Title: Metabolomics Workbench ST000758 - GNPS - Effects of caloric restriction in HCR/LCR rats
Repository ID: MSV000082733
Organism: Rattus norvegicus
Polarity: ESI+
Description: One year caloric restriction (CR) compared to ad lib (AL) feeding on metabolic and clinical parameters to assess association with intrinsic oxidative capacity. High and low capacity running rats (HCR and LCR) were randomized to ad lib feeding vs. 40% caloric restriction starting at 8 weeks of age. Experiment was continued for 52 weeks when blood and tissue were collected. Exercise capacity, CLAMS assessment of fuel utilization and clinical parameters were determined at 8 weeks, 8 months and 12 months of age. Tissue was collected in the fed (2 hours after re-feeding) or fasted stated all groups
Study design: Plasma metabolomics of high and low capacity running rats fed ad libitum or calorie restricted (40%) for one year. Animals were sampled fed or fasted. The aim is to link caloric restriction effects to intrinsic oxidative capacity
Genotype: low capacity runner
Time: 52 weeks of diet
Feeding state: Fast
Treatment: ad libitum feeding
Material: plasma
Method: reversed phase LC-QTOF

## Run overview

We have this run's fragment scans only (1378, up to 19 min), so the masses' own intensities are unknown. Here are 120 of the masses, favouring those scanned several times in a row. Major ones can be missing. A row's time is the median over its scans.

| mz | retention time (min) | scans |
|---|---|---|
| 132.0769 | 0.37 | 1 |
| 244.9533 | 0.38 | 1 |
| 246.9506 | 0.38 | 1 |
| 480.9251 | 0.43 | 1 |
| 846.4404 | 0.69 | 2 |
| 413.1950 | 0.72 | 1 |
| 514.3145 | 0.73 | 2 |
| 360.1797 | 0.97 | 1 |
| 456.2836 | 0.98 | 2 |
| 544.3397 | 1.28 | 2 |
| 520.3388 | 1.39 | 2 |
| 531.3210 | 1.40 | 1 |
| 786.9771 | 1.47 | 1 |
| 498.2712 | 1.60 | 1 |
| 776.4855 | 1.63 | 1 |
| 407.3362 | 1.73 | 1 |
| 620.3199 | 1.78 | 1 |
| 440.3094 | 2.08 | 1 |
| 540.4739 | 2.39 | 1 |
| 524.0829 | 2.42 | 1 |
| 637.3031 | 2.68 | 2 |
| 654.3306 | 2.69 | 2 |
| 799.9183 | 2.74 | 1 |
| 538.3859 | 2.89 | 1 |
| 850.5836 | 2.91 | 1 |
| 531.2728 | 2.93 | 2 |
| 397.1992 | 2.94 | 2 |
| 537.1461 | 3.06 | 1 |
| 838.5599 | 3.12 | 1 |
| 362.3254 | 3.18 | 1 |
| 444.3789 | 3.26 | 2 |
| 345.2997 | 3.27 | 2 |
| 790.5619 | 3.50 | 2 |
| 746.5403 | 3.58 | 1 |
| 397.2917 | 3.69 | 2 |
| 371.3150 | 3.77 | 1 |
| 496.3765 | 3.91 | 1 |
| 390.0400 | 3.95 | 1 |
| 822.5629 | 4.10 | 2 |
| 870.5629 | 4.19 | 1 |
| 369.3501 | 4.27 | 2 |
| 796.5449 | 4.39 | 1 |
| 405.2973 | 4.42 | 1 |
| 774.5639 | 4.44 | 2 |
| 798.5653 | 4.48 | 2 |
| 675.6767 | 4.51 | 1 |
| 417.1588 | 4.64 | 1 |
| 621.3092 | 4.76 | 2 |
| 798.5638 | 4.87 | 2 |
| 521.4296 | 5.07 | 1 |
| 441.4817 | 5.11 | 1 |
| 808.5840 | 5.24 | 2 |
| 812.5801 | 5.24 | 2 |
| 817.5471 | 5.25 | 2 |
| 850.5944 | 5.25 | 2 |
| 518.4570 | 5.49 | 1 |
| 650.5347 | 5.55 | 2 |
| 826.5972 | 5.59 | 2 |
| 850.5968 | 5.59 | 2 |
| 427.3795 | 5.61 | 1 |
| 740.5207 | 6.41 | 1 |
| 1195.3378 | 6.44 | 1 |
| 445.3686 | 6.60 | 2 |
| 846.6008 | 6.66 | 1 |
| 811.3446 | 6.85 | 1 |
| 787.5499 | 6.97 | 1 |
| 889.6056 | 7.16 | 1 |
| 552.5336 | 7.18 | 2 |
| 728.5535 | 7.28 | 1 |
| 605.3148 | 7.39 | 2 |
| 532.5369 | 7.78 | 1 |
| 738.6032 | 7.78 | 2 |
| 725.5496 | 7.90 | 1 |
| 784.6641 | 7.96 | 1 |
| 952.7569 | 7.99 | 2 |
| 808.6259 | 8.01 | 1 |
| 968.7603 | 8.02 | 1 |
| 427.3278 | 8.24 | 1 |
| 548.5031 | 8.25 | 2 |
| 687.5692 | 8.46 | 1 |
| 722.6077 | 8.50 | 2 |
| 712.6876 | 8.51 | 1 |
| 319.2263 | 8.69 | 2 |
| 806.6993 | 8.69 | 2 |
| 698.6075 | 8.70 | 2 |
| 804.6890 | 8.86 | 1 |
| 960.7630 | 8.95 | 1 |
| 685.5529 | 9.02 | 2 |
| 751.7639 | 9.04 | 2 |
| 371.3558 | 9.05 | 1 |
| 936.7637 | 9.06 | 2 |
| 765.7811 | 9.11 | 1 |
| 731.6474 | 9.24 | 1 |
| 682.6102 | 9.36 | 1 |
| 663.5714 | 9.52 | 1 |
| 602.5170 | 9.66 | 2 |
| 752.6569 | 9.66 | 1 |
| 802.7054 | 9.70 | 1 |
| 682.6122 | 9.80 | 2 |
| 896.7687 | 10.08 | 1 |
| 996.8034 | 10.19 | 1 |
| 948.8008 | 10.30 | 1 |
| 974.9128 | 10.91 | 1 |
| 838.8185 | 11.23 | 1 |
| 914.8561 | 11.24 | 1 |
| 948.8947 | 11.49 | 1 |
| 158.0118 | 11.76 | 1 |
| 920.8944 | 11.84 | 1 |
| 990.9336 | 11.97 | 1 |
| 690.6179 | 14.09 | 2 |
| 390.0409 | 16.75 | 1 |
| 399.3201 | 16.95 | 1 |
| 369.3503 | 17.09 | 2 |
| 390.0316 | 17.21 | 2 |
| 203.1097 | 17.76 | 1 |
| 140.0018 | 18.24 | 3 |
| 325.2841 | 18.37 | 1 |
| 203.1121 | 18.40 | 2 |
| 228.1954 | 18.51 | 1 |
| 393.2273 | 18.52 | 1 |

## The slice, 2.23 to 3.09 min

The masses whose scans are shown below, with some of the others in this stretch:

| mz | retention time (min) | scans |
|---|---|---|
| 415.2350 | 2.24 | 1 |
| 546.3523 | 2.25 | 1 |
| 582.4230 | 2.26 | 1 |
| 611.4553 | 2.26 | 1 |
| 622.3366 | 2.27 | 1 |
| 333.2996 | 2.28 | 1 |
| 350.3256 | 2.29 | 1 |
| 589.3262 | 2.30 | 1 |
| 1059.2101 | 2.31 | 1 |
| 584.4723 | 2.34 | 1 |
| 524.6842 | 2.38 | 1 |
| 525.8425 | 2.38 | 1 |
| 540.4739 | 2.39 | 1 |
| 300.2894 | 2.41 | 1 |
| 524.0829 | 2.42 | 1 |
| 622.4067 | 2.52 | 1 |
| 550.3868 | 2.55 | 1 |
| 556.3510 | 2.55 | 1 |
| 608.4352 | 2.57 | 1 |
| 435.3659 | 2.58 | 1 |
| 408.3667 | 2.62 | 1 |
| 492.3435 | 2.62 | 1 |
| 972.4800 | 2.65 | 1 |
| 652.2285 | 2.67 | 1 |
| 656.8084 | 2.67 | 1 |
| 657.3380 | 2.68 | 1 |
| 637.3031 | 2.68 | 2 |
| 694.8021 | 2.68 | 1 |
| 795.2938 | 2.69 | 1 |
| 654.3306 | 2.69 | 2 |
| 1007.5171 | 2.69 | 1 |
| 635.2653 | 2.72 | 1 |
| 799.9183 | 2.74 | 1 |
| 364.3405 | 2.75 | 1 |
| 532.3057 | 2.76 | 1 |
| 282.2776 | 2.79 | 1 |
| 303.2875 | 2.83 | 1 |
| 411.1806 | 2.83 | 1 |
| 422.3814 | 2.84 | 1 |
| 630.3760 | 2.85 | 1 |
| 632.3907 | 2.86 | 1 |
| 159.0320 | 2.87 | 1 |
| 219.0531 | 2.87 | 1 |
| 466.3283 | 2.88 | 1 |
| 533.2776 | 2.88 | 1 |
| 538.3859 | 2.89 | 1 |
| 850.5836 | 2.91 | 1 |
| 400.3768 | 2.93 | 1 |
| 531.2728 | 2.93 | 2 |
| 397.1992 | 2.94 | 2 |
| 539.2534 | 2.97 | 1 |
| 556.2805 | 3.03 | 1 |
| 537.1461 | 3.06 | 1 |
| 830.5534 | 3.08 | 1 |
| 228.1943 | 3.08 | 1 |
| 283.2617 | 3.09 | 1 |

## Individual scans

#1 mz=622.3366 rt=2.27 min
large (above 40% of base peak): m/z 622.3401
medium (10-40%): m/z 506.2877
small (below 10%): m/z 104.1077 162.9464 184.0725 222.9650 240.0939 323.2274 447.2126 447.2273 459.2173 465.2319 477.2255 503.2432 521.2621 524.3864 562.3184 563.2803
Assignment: Precursor loses C2H4O2 to 562.3184. Fragments with one fitting formula: 104.1077 C5H14NO+. Often a marker: 104.1077 (choline); isomers are possible. No confident formula. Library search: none.

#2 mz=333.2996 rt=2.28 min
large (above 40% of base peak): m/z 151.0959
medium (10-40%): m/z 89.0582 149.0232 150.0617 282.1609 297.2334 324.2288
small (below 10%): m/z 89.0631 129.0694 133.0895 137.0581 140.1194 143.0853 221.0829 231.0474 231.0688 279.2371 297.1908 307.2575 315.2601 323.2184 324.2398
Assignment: C19H41O4+; most likely C19H40O4 as [M+H]+. No structure assigned. (p = 0.91). Likely class: Organooxygen compounds. A better scan would help confirm this.
Chance of each structure for C19H40O4 [M+H]+:
  2-[2-(2-tridecoxyethoxy)ethoxy]ethanol, CCCCCCCCCCCCCOCCOCCOCCO, p=0.43
  2-[2-[2-(11-methyldodecoxy)ethoxy]ethoxy]ethanol, CC(C)CCCCCCCCCCOCCOCCOCCO, p=0.03
  2-[2-(2-tridecan-2-yloxyethoxy)ethoxy]ethanol, CCCCCCCCCCCC(C)OCCOCCOCCO, p=0.03
  not listed, p=0.51
Fragment ions:
  151.0959: C6H15O4+ (loss of C13H26)

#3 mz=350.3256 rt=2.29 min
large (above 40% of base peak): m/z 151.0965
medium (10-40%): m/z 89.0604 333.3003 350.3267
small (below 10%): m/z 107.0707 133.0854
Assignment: Appears at about the same time as scan 2, and the two masses fit one molecule, C19H40O4, as [M+H]+ there and [M+NH4]+ here. [M+NH4]+ of C19H40O4; a weak lead is 2-[2-(2-tridecoxyethoxy)ethoxy]ethanol, CCCCCCCCCCCCCOCCOCCOCCO or something close to it. (p = 0.51). Likely class: Organooxygen compounds.
Fragment ions:
  350.3267: C19H44NO4+ precursor
  333.3003: C19H41O4+ (loss of NH3)
  151.0965: C6H15O4+ (loss of C13H29N)

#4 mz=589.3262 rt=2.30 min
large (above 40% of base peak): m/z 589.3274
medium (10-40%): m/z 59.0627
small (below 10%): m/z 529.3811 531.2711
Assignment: Tentative composition C35H45N2O6+. This ion alone may not settle the call.

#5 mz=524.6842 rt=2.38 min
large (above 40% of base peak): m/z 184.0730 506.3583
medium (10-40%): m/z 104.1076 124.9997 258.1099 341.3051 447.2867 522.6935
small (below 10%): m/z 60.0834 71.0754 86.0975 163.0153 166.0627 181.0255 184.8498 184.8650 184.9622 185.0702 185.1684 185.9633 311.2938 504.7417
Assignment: Fragments with one fitting formula: 104.1076 C5H14NO+, 86.0975 C5H12N+. Often a marker: 104.1076 (choline); isomers are possible. No confident formula. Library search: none.

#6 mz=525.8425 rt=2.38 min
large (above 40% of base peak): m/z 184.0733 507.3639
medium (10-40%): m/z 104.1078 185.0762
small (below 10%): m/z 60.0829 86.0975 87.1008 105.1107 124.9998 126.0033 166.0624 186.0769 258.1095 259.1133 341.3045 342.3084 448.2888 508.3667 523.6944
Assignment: Fragments with one fitting formula: 104.1078 C5H14NO+, 86.0975 C5H12N+. Often a marker: 104.1078 (choline); isomers are possible. No confident formula. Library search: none.

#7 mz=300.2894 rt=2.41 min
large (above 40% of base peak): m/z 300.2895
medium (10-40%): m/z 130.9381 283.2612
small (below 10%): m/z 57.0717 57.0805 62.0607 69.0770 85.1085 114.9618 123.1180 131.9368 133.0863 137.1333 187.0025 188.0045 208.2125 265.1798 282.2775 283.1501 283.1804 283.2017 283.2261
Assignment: C18H38NO2+; most likely C18H37NO2 as [M+H]+. No structure assigned.

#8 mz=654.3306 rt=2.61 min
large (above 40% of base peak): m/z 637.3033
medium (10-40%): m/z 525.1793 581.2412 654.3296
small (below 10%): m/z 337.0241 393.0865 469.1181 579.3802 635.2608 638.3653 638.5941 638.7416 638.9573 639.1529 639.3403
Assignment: [M+NH4]+ of C33H50O8P2; best candidate, uncertain: CC(C)(C)c1ccc(OP2(=O)OCC3(CO2)COP(=O)(Oc2ccc(C(C)(C)C)cc2C(C)(C)C)OC3)c(C(C)(C)C)c1. (p = 0.63).
Chance of each structure for C33H50O8P2 [M+NH4]+:
  CC(C)(C)c1ccc(OP2(=O)OCC3(CO2)COP(=O)(Oc2ccc(C(C)(C)C)cc2C(C)(C)C)OC3)c(C(C)(C)C)c1, p=0.63
  not listed, p=0.37
Fragment ions:
  654.3296: C33H54NO8P2+ precursor
  637.3033: C33H51O8P2+ (loss of NH3)
  581.2412: C29H43O8P2+ (loss of C4H11N)
  525.1793: C25H35O8P2+ (loss of C8H19N)
  469.1181: C21H27O8P2+ (loss of C12H27N)
  393.0865: C15H23O8P2+
  337.0241: C11H15O8P2+

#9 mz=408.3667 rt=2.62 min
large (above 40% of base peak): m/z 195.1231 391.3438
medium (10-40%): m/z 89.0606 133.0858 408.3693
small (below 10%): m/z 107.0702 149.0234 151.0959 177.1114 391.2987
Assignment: [M+NH4]+ of C22H46O5; a weak lead is 2-[2-[2-(2-tetradecoxyethoxy)ethoxy]ethoxy]ethanol, CCCCCCCCCCCCCCOCCOCCOCCOCCO or something close to it. (p = 0.51). Likely class: Organooxygen compounds.
Fragment ions:
  408.3693: C22H50NO5+ precursor
  391.3438: C22H47O5+ (loss of NH3)
  195.1231: C8H19O5+
  151.0959: C6H15O4+

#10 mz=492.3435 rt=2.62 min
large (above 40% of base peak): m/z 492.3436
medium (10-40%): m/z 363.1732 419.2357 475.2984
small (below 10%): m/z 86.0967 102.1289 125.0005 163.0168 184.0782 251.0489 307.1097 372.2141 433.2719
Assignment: Precursor loses C3H9N to 433.2719. Fragments with one fitting formula: 102.1289 C6H16N+, 86.0967 C5H12N+. No confident formula. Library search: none.

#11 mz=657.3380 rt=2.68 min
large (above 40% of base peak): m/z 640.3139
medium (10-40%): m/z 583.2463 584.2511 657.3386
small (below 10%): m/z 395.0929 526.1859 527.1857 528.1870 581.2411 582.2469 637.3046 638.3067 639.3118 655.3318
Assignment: Precursor loses NH3 to 640.3139. Tentative formulas, best first: C39H44F3N4O2+ 0.46. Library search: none.

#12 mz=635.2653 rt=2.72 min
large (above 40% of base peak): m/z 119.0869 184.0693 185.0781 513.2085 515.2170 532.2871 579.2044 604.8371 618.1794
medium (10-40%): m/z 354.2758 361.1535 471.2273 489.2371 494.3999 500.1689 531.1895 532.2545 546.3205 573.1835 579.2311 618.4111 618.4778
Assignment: Precursor loses C4H8 to 579.2044. No confident formula. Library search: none.

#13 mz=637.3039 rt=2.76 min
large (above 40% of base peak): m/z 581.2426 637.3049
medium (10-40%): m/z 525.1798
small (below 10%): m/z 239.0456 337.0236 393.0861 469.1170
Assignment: Comes out with scan 8, and the two masses fit one molecule, C33H50O8P2, as [M+NH4]+ there and [M+H]+ here. The ion is then C33H51O8P2+.
Fragment ions:
  637.3049: C33H51O8P2+ precursor
  581.2426: C29H43O8P2+ (loss of C4H8)
  525.1798: C25H35O8P2+ (loss of C8H16)
  469.1170: C21H27O8P2+ (loss of C12H24)
  393.0861: C15H23O8P2+
  337.0236: C11H15O8P2+

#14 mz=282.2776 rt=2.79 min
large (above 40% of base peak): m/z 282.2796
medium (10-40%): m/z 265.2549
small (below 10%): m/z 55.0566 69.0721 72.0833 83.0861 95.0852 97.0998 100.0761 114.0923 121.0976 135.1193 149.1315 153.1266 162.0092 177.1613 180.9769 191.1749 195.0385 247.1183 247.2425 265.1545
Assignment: Tentative composition C18H36NO+.

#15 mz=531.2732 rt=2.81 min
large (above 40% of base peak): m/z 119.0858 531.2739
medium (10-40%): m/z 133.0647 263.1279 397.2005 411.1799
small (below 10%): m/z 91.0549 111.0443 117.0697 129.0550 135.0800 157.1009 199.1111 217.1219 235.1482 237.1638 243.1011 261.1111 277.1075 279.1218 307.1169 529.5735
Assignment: Tentative composition C33H39O6+. This ion alone may not settle the call. (p = 0.68).
Fragment ions:
  531.2739: C33H39O6+ precursor
  411.1799: C24H27O6+ (loss of C9H12)
  397.2005: C24H29O5+ (loss of C9H10O)
  307.1169: C16H19O6+
  263.1279: C15H19O4+
  235.1482: C18H19+
  133.0647: C9H9O+
  119.0858: C9H11+

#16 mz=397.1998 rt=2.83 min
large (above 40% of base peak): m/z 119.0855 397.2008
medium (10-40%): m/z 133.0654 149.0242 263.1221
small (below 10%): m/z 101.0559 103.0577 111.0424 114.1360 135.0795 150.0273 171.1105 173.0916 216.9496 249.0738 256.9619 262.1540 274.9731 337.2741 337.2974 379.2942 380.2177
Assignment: C24H29O5+; most likely C24H28O5 as [M+H]+. No structure assigned. A better scan would help confirm this. (p = 0.72).
Fragment ions:
  397.2008: C24H29O5+ precursor
  149.0242: C8H5O3+
  133.0654: C9H9O+
  119.0855: C9H11+

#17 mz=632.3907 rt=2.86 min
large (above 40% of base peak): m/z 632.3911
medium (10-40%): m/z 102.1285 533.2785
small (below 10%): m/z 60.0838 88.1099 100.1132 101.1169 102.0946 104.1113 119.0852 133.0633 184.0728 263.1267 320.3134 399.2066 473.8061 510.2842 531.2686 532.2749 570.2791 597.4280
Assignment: Fragments with one fitting formula: 119.0852 C9H11+, 102.1285 C6H16N+, 100.1132 C6H14N+. No confident formula. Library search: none.

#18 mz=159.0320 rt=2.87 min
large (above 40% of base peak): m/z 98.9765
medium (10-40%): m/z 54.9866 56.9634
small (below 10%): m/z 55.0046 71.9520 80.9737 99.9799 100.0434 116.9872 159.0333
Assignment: Likely inorganic or metal-containing ion. (p = 0.80)

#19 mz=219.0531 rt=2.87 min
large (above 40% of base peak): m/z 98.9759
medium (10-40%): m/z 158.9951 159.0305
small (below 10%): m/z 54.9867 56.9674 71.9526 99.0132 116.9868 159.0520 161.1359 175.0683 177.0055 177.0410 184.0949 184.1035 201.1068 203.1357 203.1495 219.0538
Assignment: Likely metal adduct ion. (p = 0.60)

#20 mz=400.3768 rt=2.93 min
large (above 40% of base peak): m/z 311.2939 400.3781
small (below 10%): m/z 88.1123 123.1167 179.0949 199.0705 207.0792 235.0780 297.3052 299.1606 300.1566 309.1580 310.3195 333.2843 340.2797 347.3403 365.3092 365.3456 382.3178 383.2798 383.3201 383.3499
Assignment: Tentative composition C24H50NO3+. A better scan would help confirm this. (p = 0.62).
Fragment ions:
  400.3781: C24H50NO3+ precursor
  311.2939: C20H39O2+ (loss of C4H11NO)
  88.1123: C5H14N+

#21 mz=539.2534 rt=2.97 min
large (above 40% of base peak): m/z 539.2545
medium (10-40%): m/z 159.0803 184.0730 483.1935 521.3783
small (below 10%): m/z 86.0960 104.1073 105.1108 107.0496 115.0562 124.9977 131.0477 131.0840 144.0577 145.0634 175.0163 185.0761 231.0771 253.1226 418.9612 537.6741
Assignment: Precursor loses C4H8 to 483.1935. Fragments with one fitting formula: 107.0496 C7H7O+, 104.1073 C5H14NO+. Often a marker: 104.1073 (choline); isomers are possible. No confident formula. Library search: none.

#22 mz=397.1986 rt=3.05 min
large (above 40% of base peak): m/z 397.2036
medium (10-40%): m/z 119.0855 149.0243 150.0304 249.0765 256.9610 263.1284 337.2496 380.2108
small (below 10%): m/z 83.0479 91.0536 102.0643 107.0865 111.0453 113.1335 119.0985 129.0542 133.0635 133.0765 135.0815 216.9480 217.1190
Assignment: Fragments with one fitting formula: 135.0815 C9H11O+, 119.0855 C9H11+, 113.1335 C8H17+, 107.0865 C8H11+, 91.0536 C7H7+. No confident formula. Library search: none.

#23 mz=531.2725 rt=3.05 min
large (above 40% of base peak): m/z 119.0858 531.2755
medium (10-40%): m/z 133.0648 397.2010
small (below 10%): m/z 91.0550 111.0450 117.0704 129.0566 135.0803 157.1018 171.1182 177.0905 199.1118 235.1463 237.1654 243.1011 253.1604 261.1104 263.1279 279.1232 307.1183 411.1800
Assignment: Tentative composition C33H39O6+. This ion alone may not settle the call. (p = 0.87).
Fragment ions:
  531.2755: C33H39O6+ precursor
  411.1800: C24H27O6+ (loss of C9H12)
  397.2010: C24H29O5+ (loss of C9H10O)
  307.1183: C16H19O6+
  263.1279: C15H19O4+
  133.0648: C9H9O+
  119.0858: C9H11+

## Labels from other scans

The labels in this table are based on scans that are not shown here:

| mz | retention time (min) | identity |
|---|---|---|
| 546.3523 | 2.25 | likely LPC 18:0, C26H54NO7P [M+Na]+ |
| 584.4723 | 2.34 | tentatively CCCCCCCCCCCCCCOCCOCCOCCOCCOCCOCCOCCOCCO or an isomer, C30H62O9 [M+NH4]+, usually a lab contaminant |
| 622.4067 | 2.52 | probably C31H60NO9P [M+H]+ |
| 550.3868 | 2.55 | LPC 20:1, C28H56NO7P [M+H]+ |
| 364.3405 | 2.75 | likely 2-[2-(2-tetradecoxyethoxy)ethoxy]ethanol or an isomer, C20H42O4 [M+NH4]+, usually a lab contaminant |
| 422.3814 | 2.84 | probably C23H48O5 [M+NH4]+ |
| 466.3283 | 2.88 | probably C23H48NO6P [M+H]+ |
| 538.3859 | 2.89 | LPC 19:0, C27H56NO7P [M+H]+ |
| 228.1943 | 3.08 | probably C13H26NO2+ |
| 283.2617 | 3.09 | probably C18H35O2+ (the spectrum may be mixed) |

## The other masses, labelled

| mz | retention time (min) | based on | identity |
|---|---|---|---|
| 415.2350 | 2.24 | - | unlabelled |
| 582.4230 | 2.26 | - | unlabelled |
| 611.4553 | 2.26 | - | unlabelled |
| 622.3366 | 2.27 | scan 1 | unlabelled |
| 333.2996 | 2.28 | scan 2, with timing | probably [M+H]+ of the molecule that gives 350.3256 (tentatively 2-[2-(2-tridecoxyethoxy)ethoxy]ethanol or an isomer), usually a lab contaminant |
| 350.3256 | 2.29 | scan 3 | tentatively 2-[2-(2-tridecoxyethoxy)ethoxy]ethanol or an isomer, C19H40O4 [M+NH4]+, usually a lab contaminant |
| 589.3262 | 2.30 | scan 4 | tentatively C35H45N2O6+ |
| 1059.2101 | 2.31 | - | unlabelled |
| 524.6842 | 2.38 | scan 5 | unlabelled |
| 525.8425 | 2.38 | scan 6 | unlabelled |
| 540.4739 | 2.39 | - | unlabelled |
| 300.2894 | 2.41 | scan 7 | probably C18H37NO2 [M+H]+ |
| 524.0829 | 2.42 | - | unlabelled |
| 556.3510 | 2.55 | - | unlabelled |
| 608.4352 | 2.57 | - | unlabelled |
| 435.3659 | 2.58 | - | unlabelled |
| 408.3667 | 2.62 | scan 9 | tentatively 2-[2-[2-(2-tetradecoxyethoxy)ethoxy]ethoxy]ethanol or an isomer, C22H46O5 [M+NH4]+, usually a lab contaminant |
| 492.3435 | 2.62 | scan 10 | unlabelled |
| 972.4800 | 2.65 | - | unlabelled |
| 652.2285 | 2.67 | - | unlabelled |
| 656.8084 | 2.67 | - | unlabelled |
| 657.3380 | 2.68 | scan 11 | unlabelled |
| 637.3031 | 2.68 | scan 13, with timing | probably [M+H]+ of the molecule that gives 654.3306 (C33H50O8P2), usually a lab contaminant |
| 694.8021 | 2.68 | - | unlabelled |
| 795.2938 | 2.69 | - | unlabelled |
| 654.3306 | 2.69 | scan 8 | tentatively CC(C)(C)c1ccc(OP2(=O)OCC3(CO2)COP(=O)(Oc2ccc(C(C)(C)C)cc2C(C)(C)C)OC3)c(C(C)(C)C)c1, C33H50O8P2 [M+NH4]+, usually a lab contaminant |
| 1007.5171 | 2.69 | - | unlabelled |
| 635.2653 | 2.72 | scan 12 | unlabelled |
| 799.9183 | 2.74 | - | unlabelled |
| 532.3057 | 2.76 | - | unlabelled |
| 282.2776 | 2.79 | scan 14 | tentatively C18H36NO+ |
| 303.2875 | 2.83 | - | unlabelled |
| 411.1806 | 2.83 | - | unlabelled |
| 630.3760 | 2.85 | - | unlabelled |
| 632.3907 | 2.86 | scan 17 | unlabelled |
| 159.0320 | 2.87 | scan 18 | probably an inorganic or metal-containing ion |
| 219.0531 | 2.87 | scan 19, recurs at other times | probably a metal adduct ion (perhaps background, or a peak's tail) |
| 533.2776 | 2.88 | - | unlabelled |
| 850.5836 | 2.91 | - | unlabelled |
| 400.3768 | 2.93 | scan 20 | tentatively C24H50NO3+ |
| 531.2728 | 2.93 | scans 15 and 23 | tentatively C33H39O6+ |
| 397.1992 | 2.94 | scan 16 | probably C24H28O5 [M+H]+ |
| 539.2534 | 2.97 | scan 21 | unlabelled |
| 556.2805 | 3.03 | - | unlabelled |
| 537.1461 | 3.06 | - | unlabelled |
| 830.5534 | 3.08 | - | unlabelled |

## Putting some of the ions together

- At 2.29 min, 2 masses probably come from one molecule, tentatively 2-[2-(2-tridecoxyethoxy)ethoxy]ethanol or an isomer (C19H40O4), usually a lab contaminant: 350.3256 [M+NH4]+ and 333.2996 [M+H]+.
- At 2.69 min, 2 masses probably come from one molecule, tentatively CC(C)(C)c1ccc(OP2(=O)OCC3(CO2)COP(=O)(Oc2ccc(C(C)(C)C)cc2C(C)(C)C)OC3)c(C(C)(C)C)c1 (C33H50O8P2), usually a lab contaminant: 654.3306 [M+NH4]+ and 637.3031 [M+H]+.